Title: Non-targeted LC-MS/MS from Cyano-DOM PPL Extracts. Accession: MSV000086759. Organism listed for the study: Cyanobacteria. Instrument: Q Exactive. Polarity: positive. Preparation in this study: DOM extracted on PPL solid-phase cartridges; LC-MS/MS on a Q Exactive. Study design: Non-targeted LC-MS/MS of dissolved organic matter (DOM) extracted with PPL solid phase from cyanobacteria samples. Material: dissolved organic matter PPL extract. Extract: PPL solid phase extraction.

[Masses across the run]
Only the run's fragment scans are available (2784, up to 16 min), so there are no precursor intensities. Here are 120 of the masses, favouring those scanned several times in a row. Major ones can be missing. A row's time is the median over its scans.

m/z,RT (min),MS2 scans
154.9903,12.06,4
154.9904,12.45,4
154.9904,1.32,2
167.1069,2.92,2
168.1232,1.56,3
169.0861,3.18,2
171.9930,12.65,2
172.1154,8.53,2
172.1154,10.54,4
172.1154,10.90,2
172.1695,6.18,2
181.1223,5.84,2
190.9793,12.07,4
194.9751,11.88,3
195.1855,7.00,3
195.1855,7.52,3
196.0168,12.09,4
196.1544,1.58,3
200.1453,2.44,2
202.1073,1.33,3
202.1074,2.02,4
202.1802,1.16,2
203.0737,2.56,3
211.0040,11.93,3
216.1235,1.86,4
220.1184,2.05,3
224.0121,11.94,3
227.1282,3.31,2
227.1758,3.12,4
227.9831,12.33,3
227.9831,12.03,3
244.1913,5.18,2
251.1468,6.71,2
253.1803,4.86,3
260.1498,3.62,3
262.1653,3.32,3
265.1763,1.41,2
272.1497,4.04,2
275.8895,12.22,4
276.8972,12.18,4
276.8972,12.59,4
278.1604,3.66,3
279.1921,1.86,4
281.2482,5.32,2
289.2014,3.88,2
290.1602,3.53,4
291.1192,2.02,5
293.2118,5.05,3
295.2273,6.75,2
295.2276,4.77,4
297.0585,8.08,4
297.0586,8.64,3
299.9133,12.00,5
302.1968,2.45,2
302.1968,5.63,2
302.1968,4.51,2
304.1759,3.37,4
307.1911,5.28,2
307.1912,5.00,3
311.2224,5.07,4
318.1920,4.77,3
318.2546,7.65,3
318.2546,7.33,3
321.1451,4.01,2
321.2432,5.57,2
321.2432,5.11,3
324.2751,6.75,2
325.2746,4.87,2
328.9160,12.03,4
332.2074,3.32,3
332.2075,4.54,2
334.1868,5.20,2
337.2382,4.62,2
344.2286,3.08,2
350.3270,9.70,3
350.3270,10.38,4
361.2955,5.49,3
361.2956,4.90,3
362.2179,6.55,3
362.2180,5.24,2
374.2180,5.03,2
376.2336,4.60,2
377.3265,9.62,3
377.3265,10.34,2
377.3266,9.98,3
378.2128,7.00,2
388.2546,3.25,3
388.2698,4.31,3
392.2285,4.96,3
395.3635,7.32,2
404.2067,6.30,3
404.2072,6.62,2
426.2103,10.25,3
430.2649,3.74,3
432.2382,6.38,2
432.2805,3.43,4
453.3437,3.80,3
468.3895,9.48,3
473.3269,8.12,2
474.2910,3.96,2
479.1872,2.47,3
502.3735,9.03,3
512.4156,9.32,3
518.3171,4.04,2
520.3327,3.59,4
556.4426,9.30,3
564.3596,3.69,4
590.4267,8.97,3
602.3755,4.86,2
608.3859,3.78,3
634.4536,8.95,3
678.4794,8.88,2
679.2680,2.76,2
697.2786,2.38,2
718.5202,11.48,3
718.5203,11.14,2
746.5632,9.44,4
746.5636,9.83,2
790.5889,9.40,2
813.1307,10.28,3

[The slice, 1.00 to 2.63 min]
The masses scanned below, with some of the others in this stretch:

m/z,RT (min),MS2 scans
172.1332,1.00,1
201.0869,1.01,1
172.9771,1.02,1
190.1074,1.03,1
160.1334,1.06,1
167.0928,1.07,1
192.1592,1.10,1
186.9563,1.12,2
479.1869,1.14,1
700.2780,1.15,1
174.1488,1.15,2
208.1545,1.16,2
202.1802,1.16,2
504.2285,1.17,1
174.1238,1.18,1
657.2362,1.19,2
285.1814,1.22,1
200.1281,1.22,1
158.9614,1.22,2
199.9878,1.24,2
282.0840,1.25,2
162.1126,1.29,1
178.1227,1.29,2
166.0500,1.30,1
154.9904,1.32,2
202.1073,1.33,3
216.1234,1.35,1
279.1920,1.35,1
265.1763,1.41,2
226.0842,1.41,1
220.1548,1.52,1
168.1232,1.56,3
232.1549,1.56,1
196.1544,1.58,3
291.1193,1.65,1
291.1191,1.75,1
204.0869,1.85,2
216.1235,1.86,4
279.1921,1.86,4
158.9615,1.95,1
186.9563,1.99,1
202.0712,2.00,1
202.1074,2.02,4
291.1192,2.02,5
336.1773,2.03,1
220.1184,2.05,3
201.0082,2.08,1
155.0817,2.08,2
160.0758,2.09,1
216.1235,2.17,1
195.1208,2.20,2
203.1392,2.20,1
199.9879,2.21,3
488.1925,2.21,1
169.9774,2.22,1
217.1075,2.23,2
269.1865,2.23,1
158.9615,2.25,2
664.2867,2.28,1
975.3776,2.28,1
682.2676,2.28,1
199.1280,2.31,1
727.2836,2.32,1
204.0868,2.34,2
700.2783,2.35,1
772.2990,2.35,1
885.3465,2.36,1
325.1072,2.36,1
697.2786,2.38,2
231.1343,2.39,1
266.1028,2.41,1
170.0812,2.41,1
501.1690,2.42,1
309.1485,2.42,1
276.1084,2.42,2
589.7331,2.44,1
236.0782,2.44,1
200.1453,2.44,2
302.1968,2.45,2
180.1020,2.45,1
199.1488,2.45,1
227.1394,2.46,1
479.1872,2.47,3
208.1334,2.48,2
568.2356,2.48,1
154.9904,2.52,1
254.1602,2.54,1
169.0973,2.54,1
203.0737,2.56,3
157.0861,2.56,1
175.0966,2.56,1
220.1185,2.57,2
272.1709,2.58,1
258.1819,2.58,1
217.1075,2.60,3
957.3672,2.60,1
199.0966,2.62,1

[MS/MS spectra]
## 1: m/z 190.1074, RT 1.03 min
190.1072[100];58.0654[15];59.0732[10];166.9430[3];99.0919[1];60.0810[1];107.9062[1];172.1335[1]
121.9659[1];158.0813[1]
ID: Composition C8H16NO4+; not identified further.
Assigned peaks: 58.0654 C3H8N+ | 60.0810 C3H10N+ | 158.0813 C7H12NO3+ | 190.1072 C8H16NO4+ precursor

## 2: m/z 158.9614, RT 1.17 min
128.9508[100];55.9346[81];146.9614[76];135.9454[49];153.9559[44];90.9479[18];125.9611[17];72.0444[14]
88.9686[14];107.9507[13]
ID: Likely salt cluster ion.

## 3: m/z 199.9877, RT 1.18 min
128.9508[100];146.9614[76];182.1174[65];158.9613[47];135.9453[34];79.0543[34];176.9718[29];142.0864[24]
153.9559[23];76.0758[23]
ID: Probably not a sample metabolite as such: iron adduct ion, FeC5H8N2O3+.

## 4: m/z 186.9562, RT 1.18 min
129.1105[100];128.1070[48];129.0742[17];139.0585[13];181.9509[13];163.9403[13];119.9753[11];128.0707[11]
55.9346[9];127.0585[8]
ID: Likely inorganic or metal-containing ion.

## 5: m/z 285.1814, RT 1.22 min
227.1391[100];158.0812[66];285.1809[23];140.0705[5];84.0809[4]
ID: Ion C14H25N2O4+, likely [M+H]+ of C14H24N2O4; structure open.
Candidates for C14H24N2O4 [M+H]+, with the chance of each: CC(=O)CC1CCCN1CCCNC(=O)CCC(=O)O (in silico) 0.16 | none of these 0.84
Assigned peaks: 140.0705 C7H10NO2+ | 158.0812 C7H12NO3+ | 227.1391 C11H19N2O3+ | 285.1809 C14H25N2O4+ precursor

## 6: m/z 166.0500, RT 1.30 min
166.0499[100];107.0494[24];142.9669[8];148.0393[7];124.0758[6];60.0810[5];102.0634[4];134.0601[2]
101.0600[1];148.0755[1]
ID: Ion C8H8NO3+, likely [M+H]+ of C8H7NO3; structure open.
Assigned peaks: 107.0494 C7H7O+ | 148.0393 C8H6NO2+ | 166.0499 C8H8NO3+ precursor

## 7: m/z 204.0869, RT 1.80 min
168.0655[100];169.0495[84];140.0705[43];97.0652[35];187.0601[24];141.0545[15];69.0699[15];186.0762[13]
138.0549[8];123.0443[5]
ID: Ion C8H14NO5+, likely [M+H]+ of C8H13NO5; structure open.
Assigned peaks: 69.0699 C5H9+ | 97.0652 C6H9O+ | 123.0443 C7H7O2+ | 138.0549 C7H8NO2+ | 140.0705 C7H10NO2+ | 141.0545 C7H9O3+ | 168.0655 C8H10NO3+ | 169.0495 C8H9O4+ | 186.0762 C8H12NO4+ | 187.0601 C8H11O5+

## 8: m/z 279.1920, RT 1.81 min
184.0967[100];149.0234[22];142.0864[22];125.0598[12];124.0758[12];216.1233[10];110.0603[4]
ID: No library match. Candidate ion formulas, none certain: C12H27N2O5+, score 0.82. Assuming C12H27N2O5+: peaks explained: 216.1233 C10H18NO4+, 184.0967 C9H14NO3+, 142.0864 C7H12NO2+, 125.0598 C7H9O2+, 124.0758 C7H10NO+, 110.0603 C6H8NO+.

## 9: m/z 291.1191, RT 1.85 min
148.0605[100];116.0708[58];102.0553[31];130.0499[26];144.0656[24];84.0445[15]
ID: [M+H]+ of C11H18N2O7; a weak lead is CC(O)C(=O)NC(C)C(=O)NC(CCC(=O)O)C(=O)O or something close to it.
Assigned peaks: 84.0445 C4H6NO+ | 102.0553 C4H8NO2+ | 116.0708 C5H10NO2+ | 130.0499 C5H8NO3+ | 144.0656 C6H10NO3+ | 148.0605 C5H10NO4+

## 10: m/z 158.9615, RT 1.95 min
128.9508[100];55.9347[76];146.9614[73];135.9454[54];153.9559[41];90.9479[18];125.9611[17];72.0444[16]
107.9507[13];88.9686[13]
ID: Likely salt cluster ion.

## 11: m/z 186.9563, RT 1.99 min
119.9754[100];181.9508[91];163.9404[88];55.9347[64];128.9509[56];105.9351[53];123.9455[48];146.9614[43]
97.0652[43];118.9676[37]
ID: Likely inorganic or metal-containing ion.

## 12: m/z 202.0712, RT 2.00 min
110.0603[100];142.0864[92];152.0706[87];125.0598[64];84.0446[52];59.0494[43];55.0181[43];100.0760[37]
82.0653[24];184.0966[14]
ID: [M+H]+ of C8H11NO5; best candidate, uncertain: 2-(prop-2-enoylamino)pentanedioic acid, C=CC(=O)NC(CCC(=O)O)C(=O)O.
Candidates for C8H11NO5 [M+H]+, with the chance of each: 2-(prop-2-enoylamino)pentanedioic acid, C=CC(=O)NC(CCC(=O)O)C(=O)O 0.63 | 4-amino-5-oxo-5-prop-2-enoyloxypentanoic acid, C=CC(=O)OC(=O)C(N)CCC(=O)O 0.07 | 1-(1-carboxyethyl)-5-oxopyrrolidine-2-carboxylic acid, CC(C(=O)O)N1C(=O)CCC1C(=O)O 0.04 | none of these 0.26
Assigned peaks: 55.0181 C3H3O+ | 59.0494 C3H7O+ | 82.0653 C5H8N+ | 84.0446 C4H6NO+ | 100.0760 C5H10NO+ | 110.0603 C6H8NO+ | 125.0598 C7H9O2+

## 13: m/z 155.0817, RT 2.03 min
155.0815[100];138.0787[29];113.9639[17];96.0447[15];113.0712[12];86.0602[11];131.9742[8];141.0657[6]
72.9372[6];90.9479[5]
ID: Ion C7H11N2O2+, likely [M+H]+ of C7H10N2O2; structure open.
Assigned peaks: 86.0602 C4H8NO+ | 96.0447 C5H6NO+ | 113.0712 C5H9N2O+ | 138.0787 C7H10N2O+• | 141.0657 C6H9N2O2+ | 155.0815 C7H11N2O2+ precursor

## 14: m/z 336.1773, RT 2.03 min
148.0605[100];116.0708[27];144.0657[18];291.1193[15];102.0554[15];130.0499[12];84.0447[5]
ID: Ion C13H26N3O7+, likely [M+NH4]+ of C13H22N2O7; structure open.
Assigned peaks: 84.0447 C4H6NO+ | 102.0554 C4H8NO2+ | 116.0708 C5H10NO2+ | 130.0499 C5H8NO3+ | 144.0657 C6H10NO3+ | 148.0605 C5H10NO4+ | 291.1193 C11H19N2O7+

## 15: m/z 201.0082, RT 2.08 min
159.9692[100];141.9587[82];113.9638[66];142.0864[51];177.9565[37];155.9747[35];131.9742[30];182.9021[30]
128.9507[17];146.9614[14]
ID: Likely inorganic or metal-containing ion.

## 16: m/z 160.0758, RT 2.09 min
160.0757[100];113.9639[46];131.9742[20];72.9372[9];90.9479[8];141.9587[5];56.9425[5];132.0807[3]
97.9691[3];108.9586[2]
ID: Tentative composition C10H10NO+. This ion alone may not settle the call.

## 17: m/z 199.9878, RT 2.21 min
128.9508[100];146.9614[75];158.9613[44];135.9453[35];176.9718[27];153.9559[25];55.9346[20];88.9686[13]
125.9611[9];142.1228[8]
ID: Likely inorganic or metal-containing ion.

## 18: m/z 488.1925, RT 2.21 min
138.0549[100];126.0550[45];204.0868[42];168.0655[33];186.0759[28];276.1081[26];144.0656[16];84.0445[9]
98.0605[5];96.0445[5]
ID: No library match. Candidate ion formulas, none certain: C25H30NO9+, score 0.82. Assuming C25H30NO9+: fragment formulas: 276.1081 C11H18NO7+, 204.0868 C8H14NO5+, 186.0759 C8H12NO4+, 168.0655 C8H10NO3+.

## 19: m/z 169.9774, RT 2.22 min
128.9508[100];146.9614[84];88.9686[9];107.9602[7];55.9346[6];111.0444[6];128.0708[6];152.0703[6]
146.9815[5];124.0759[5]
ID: Likely inorganic or metal-containing ion.

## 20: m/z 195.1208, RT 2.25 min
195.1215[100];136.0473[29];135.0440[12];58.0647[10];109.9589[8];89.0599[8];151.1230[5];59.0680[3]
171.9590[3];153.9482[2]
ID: Composition C11H16NO2+; not identified further. The selected precursor is its M+1 isotope peak.

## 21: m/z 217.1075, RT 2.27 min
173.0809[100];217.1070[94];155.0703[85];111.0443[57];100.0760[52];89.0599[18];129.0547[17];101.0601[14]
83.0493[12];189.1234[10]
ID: [M+H]+ of C10H16O5; a weak lead is Lactone G (AA-DEG), O=C1CCCCC(=O)OCCOCCO1 or something close to it.
Candidates for C10H16O5 [M+H]+, with the chance of each: Lactone G (AA-DEG), O=C1CCCCC(=O)OCCOCCO1 0.30 | none of these 0.70
Assigned peaks: 83.0493 C5H7O+ | 89.0599 C4H9O2+ | 101.0601 C5H9O2+ | 111.0443 C6H7O2+ | 129.0547 C6H9O3+ | 155.0703 C8H11O3+ | 173.0809 C8H13O4+ | 217.1070 C10H17O5+ precursor

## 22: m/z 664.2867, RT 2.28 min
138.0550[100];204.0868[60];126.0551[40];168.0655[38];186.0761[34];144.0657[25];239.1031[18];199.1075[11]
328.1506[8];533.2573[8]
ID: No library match. Candidate ion formulas, none certain: C35H42N3O10+, score 0.10. By mass alone: 144.0657 C6H10NO3+, 138.0550 C7H8NO2+, 126.0551 C6H8NO2+.

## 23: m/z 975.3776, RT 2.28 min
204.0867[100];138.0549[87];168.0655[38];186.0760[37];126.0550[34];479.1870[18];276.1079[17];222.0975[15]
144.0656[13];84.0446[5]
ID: [M+H]+ of C38H62N4O25; a weak lead is CC(=O)NC1C(O)OC(CO)C(OC2OC(CO)C(OC3OC(CO)C(OC4OC(CO)C(O)C(OC(C)C(=O)O)C4NC(C)=O)C(O)C3NC(C)=O)C(OC(C)C(=O)O)C2NC(C)=O)C1O or something close to it. Class: Organooxygen compounds.
Candidates for C38H62N4O25 [M+H]+, with the chance of each: CC(=O)NC1C(O)OC(CO)C(OC2OC(CO)C(OC3OC(CO)C(OC4OC(CO)C(O)C(OC(C)C(=O)O)C4NC(C)=O)C(O)C3NC(C)=O)C(OC(C)C(=O)O)C2NC(C)=O)C1O 0.25 | opyranose, CC(=O)NC1C(OC2C(CO)OC(OC3C(CO)OC(OC4C(CO)OC(O)C(NC(C)=O)C4OC(C)C(=O)O)C(NC(C)=O)C3O)C(NC(C)=O)C2OC(C)C(=O)O)OC(CO)C(O)C1O 0.20 | CC(=O)NC1C(O)OC(CO)C(OC2OC(CO)C(OC3OC(CO)C(OC4OC(CO)C(O)C(OC(=O)C(C)O)C4NC(C)=O)C(O)C3NC(C)=O)C(OC(=O)C(C)O)C2NC(C)=O)C1O 0.09 | none of these 0.46
Assigned peaks: 84.0446 C4H6NO+ | 126.0550 C6H8NO2+ | 138.0549 C7H8NO2+ | 144.0656 C6H10NO3+ | 168.0655 C8H10NO3+ | 186.0760 C8H12NO4+ | 204.0867 C8H14NO5+ | 222.0975 C8H16NO6+ | 276.1079 C11H18NO7+

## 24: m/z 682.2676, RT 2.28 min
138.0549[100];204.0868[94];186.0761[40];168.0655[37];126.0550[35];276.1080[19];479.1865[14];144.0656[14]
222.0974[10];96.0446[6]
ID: [M+H-H2O]+ of C27H45N3O18; best candidate, uncertain: CC(=O)NC1C(O)OC(CO)C(OC2OC(CO)C(OC3OC(CO)C(O)C(O)C3NC(C)=O)C(OC(C)C(=O)O)C2NC(C)=O)C1O. Class: Organooxygen compounds.
Candidates for C27H45N3O18 [M+H-H2O]+, with the chance of each: CC(=O)NC1C(O)OC(CO)C(OC2OC(CO)C(OC3OC(CO)C(O)C(O)C3NC(C)=O)C(OC(C)C(=O)O)C2NC(C)=O)C1O 0.50 | none of these 0.50
Assigned peaks: 96.0446 C5H6NO+ | 126.0550 C6H8NO2+ | 138.0549 C7H8NO2+ | 144.0656 C6H10NO3+ | 168.0655 C8H10NO3+ | 186.0761 C8H12NO4+ | 204.0868 C8H14NO5+ | 222.0974 C8H16NO6+ | 276.1080 C11H18NO7+ | 479.1865 C19H31N2O12+

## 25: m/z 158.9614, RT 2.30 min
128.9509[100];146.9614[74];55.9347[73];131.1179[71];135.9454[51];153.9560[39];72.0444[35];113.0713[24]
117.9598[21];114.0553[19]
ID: Likely salt cluster ion.

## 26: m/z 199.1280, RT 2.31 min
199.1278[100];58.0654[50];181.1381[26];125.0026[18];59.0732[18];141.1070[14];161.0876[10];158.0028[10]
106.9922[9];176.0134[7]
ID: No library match. Formula: undetermined. By mass alone: 58.0654 C3H8N+.

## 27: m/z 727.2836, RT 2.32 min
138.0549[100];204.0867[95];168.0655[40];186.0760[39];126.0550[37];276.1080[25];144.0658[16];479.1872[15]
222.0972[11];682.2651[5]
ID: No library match. Candidate ion formulas, none certain: C38H44N2NaO11+, score 0.09. By mass alone: 144.0658 C6H10NO3+, 138.0549 C7H8NO2+, 126.0550 C6H8NO2+.

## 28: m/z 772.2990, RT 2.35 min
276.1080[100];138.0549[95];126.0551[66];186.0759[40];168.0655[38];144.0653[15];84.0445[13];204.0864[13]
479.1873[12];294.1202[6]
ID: Ion C30H50N3O20+, likely [M+H]+ of C30H49N3O20; structure open.
Candidates for C30H49N3O20 [M+H]+, with the chance of each: CC(=O)NC1C(OC2C(CO)OC(O)C(NC(C)=O)C2OC(C)C(=O)O)OC(CO)C(OC2OC(CO)C(O)C(OC(C)C(=O)O)C2NC(C)=O)C1O 0.47 | CC(=O)NC1C(OC2C(CO)OC(OC3C(CO)OC(O)C(NC(C)=O)C3OC(C)C(=O)O)C(NC(C)=O)C2OC(C)C(=O)O)OC(CO)C(O)C1O (in silico) 0.04 | none of these 0.49
Assigned peaks: 84.0445 C4H6NO+ | 126.0551 C6H8NO2+ | 138.0549 C7H8NO2+ | 144.0653 C6H10NO3+ | 168.0655 C8H10NO3+ | 186.0759 C8H12NO4+ | 204.0864 C8H14NO5+ | 276.1080 C11H18NO7+ | 479.1873 C19H31N2O12+

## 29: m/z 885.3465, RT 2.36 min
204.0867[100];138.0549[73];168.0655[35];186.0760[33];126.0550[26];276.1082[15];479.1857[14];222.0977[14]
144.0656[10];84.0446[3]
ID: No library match. Formula: undetermined. By mass alone: 144.0656 C6H10NO3+, 126.0550 C6H8NO2+.

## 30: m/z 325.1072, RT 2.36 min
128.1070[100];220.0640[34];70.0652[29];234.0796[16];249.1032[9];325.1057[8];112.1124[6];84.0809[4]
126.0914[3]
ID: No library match. Candidate ion formulas, none certain: C11H21N2O7S+, score 0.54. The first would be C11H20N2O7S as [M+H]+. Assuming C11H21N2O7S+: peaks explained: 234.0796 C9H16NO4S+, 220.0640 C8H14NO4S+, 128.1070 C7H14NO+, 112.1124 C7H14N+, 70.0652 C4H8N+.

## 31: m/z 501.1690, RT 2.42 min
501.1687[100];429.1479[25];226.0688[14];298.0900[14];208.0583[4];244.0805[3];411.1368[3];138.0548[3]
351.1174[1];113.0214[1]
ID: [M+Na]+ of C19H30N2O12, probably (NAG)(anNAM)-None, CC(=O)NC1C(OC2C3COC(O3)C(NC(C)=O)C2OC(C)C(=O)O)OC(CO)C(O)C1O.
Candidates for C19H30N2O12 [M+Na]+, with the chance of each: (NAG)(anNAM)-None, CC(=O)NC1C(OC2C3COC(O3)C(NC(C)=O)C2OC(C)C(=O)O)OC(CO)C(O)C1O 0.77 | none of these 0.23
Assigned peaks: 138.0548 C7H8NO2+ | 208.0583 C8H11NNaO4+ | 226.0688 C8H13NNaO5+ | 298.0900 C11H17NNaO7+ | 411.1368 C16H24N2NaO9+ | 429.1479 C16H26N2NaO10+ | 501.1687 C19H30N2NaO12+ precursor

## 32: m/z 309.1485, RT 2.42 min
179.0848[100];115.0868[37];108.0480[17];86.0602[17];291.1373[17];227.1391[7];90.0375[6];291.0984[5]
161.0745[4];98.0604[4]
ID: Ion C12H25N2O5S+, likely [M+H]+ of C12H24N2O5S; structure open. Class: Carboxylic acids and derivatives.
Assigned peaks: 86.0602 C4H8NO+ | 90.0375 C3H8NS+ | 98.0604 C5H8NO+ | 108.0480 C3H10NOS+ | 115.0868 C5H11N2O+ | 161.0745 C6H13N2OS+ | 179.0848 C6H15N2O2S+ | 227.1391 C11H19N2O3+ | 291.1373 C12H23N2O4S+

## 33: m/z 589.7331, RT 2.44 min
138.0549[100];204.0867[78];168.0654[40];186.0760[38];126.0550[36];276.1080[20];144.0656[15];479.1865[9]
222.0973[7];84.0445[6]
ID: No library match. Formula: undetermined. By mass alone: 144.0656 C6H10NO3+, 126.0550 C6H8NO2+, 84.0445 C4H6NO+.

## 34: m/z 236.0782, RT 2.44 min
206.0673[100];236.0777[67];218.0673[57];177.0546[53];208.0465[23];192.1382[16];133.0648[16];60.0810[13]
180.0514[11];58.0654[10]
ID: Ion C9H10N5O3+, likely [M+H]+ of C9H9N5O3; structure open.
Assigned peaks: 180.0514 C6H6N5O2+ | 206.0673 C8H8N5O2+ | 208.0465 C7H6N5O3+ | 218.0673 C9H8N5O2+ | 236.0777 C9H10N5O3+ precursor

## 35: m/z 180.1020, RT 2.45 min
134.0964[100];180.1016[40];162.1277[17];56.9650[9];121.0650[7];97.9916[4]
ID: [M+H]+ of C10H13NO2; best candidate, uncertain: N-Methylphenylalanine, CNC(Cc1ccccc1)C(=O)O.
Candidates for C10H13NO2 [M+H]+, with the chance of each: N-Methylphenylalanine, CNC(Cc1ccccc1)C(=O)O 0.58 | none of these 0.42
Assigned peaks: 121.0650 C8H9O+ | 134.0964 C9H12N+ | 180.1016 C10H14NO2+ precursor

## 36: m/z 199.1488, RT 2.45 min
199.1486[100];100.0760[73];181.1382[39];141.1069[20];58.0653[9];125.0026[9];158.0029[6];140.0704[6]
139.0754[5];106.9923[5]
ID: Tentative composition C15H19+. This spectrum alone may not be enough to confirm it.

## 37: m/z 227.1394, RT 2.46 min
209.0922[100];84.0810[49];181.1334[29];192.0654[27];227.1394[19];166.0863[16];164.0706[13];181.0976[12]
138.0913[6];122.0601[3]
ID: Ion C11H19N2O3+, likely [M+H]+ of C11H18N2O3; structure open.

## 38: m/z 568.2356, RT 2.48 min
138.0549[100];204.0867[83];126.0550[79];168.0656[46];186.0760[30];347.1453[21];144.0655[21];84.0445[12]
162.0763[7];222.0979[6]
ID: Ion C22H38N3O14+, likely [M+H]+ of C22H37N3O14; structure open.
Candidates for C22H37N3O14 [M+H]+, with the chance of each: (NAG)(NAM)-A, CC(=O)NC1C(OC2C(CO)OC(O)C(NC(C)=O)C2OC(C)C(=O)NC(C)C(=O)O)OC(CO)C(O)C1O 0.11 | CC(=O)NC1C(O)OC(CO)C(OC2OC(CO)C(O)C(OC(C)C(=O)NC(C)C(=O)O)C2NC(C)=O)C1O (in silico) 0.05 | none of these 0.84
Assigned peaks: 84.0445 C4H6NO+ | 126.0550 C6H8NO2+ | 138.0549 C7H8NO2+ | 144.0655 C6H10NO3+ | 162.0763 C6H12NO4+ | 168.0656 C8H10NO3+ | 186.0760 C8H12NO4+ | 204.0867 C8H14NO5+ | 222.0979 C8H16NO6+ | 347.1453 C14H23N2O8+

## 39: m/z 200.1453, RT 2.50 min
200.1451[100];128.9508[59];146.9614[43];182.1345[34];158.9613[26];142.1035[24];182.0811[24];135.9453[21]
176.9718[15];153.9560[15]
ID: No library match. Formula: undetermined. Precursor loses H2O to 182.1345.

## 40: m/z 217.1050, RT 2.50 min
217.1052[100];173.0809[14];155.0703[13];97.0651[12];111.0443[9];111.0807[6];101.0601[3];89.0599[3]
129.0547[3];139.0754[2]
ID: Tentative composition C9H14N4NaO+. A better scan would help confirm this.

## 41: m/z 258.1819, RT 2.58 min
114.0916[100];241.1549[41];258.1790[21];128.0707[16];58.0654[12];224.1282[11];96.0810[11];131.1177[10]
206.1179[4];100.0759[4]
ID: Ion C12H24N3O3+, likely [M+H]+ of C12H23N3O3; structure open. Class: Fatty Acyls.
Candidates for C12H23N3O3 [M+H]+, with the chance of each: NC(=O)CCCCCNC(=O)CCCCC(N)=O (in silico) 0.18 | none of these 0.82
Assigned peaks: 58.0654 C3H8N+ | 96.0810 C6H10N+ | 100.0759 C5H10NO+ | 114.0916 C6H12NO+ | 128.0707 C6H10NO2+ | 131.1177 C6H15N2O+ | 241.1549 C12H21N2O3+ | 258.1790 C12H24N3O3+ precursor

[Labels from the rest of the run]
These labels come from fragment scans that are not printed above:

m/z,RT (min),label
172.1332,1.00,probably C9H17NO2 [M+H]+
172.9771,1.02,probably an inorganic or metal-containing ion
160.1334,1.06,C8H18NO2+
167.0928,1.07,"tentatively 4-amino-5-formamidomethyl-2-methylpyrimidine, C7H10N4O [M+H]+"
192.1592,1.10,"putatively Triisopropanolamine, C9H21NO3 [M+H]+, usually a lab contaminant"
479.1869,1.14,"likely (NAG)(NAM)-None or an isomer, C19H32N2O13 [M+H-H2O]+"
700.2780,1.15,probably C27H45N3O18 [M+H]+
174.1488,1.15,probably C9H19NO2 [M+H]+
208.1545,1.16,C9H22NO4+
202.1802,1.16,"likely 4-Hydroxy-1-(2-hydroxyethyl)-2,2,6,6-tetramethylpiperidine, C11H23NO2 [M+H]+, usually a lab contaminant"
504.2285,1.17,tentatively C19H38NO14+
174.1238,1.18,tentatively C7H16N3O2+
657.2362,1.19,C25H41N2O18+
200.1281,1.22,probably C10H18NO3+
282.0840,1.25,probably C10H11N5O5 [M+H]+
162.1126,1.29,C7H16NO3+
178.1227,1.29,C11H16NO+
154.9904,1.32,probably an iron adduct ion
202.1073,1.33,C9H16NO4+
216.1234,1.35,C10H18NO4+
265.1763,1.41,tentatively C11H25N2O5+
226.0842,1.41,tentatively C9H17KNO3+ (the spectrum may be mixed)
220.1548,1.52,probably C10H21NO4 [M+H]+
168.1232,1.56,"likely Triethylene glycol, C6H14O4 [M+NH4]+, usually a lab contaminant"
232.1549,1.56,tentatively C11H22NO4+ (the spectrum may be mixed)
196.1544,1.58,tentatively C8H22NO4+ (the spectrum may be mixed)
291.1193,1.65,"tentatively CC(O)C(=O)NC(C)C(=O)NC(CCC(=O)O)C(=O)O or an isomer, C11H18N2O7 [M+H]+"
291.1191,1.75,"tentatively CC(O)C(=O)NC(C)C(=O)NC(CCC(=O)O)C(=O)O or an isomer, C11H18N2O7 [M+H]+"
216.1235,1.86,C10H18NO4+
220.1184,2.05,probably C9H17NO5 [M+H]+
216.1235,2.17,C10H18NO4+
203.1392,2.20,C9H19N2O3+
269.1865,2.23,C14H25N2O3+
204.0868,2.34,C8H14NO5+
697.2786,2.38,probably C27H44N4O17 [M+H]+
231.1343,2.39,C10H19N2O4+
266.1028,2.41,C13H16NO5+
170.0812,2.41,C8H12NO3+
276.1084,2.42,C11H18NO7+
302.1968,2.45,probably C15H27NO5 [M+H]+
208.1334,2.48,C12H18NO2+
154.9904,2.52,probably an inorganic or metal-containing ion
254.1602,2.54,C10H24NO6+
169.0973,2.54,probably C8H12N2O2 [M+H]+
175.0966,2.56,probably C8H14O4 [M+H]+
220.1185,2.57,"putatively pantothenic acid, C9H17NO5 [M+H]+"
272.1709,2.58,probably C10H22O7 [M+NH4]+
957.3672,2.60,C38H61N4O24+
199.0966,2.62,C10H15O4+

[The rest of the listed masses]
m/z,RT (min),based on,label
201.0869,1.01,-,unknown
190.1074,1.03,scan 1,C8H16NO4+
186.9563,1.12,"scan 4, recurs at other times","probably an inorganic or metal-containing ion (perhaps background, or a peak's tail)"
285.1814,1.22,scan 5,probably C14H24N2O4 [M+H]+
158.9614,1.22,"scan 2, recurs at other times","probably a salt cluster ion (perhaps background, or a peak's tail)"
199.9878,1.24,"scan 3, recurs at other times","probably an iron adduct ion (perhaps background, or a peak's tail)"
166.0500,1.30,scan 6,probably C8H7NO3 [M+H]+
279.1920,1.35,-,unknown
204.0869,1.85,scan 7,probably C8H13NO5 [M+H]+
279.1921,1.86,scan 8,unknown
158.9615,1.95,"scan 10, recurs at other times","probably a salt cluster ion (perhaps background, or a peak's tail)"
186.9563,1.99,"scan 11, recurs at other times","probably an inorganic or metal-containing ion (perhaps background, or a peak's tail)"
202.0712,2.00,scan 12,"tentatively 2-(prop-2-enoylamino)pentanedioic acid, C8H11NO5 [M+H]+"
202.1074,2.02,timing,probably [M+H-H2O]+ of the molecule that gives 220.1184 (C9H17NO5)
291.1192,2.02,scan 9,"tentatively CC(O)C(=O)NC(C)C(=O)NC(CCC(=O)O)C(=O)O or an isomer, C11H18N2O7 [M+H]+"
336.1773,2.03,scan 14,probably C13H22N2O7 [M+NH4]+
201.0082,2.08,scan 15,probably an inorganic or metal-containing ion
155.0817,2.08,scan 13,probably C7H10N2O2 [M+H]+
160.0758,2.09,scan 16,tentatively C10H10NO+
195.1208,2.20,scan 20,perhaps an isotope peak of C11H16NO2+
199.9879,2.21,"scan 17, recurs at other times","probably an inorganic or metal-containing ion (perhaps background, or a peak's tail)"
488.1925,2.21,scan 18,unknown
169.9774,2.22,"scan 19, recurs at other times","probably an inorganic or metal-containing ion (perhaps background, or a peak's tail)"
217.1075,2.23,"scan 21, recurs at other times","tentatively Lactone G (AA-DEG) or an isomer, C10H16O5 [M+H]+, usually a lab contaminant (perhaps background, or a peak's tail)"
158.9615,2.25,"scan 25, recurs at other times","probably a salt cluster ion (perhaps background, or a peak's tail)"
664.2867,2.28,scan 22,unknown
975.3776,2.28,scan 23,"tentatively CC(=O)NC1C(O)OC(CO)C(OC2OC(CO)C(OC3OC(CO)C(OC4OC(CO)C(O)C(OC(C)C(=O)O)C4NC(C)=O)C(O)C3NC(C)=O)C(OC(C)C(=O)O)C2NC(C)=O)C1O or an isomer, C38H62N4O25 [M+H]+"
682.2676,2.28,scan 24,"tentatively CC(=O)NC1C(O)OC(CO)C(OC2OC(CO)C(OC3OC(CO)C(O)C(O)C3NC(C)=O)C(OC(C)C(=O)O)C2NC(C)=O)C1O, C27H45N3O18 [M+H-H2O]+"
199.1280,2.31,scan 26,unknown
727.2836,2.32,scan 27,unknown
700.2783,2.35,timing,probably [M+H]+ of the molecule that gives 682.2676 (C27H45N3O18)
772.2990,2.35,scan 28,probably C30H49N3O20 [M+H]+
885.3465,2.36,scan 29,unknown
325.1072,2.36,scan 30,unknown
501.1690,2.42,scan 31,"likely (NAG)(anNAM)-None, C19H30N2O12 [M+Na]+"
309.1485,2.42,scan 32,probably C12H24N2O5S [M+H]+
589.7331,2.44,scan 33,unknown
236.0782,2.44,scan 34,probably C9H9N5O3 [M+H]+
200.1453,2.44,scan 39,unknown
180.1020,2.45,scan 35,"tentatively N-Methylphenylalanine, C10H13NO2 [M+H]+"
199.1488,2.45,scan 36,tentatively C15H19+
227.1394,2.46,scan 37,probably C11H18N2O3 [M+H]+
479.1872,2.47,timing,probably [M+H]+ of the molecule that gives 501.1690 (likely (NAG)(anNAM)-None)
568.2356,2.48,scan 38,probably C22H37N3O14 [M+H]+
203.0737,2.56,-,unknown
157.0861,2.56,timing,probably [M+H-H2O]+ of the molecule that gives 175.0966 (C8H14O4)
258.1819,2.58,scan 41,probably C12H23N3O3 [M+H]+
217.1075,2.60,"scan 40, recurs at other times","tentatively C9H14N4NaO+ (perhaps background, or a peak's tail)"

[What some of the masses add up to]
- At 2.05 min, 2 masses probably come from one molecule, C9H17NO5: 220.1184 [M+H]+ and 202.1074 [M+H-H2O]+.
- At 2.28 min, 2 masses probably come from one molecule, tentatively CC(=O)NC1C(O)OC(CO)C(OC2OC(CO)C(OC3OC(CO)C(O)C(O)C3NC(C)=O)C(OC(C)C(=O)O)C2NC(C)=O)C1O (C27H45N3O18): 682.2676 [M+H-H2O]+ and 700.2783 [M+H]+.
- At 2.42 min, 2 masses probably come from one molecule, likely (NAG)(anNAM)-None (C19H30N2O12): 501.1690 [M+Na]+ and 479.1872 [M+H]+.
- At 2.56 min, 2 masses probably come from one molecule, C8H14O4: 175.0966 [M+H]+ and 157.0861 [M+H-H2O]+.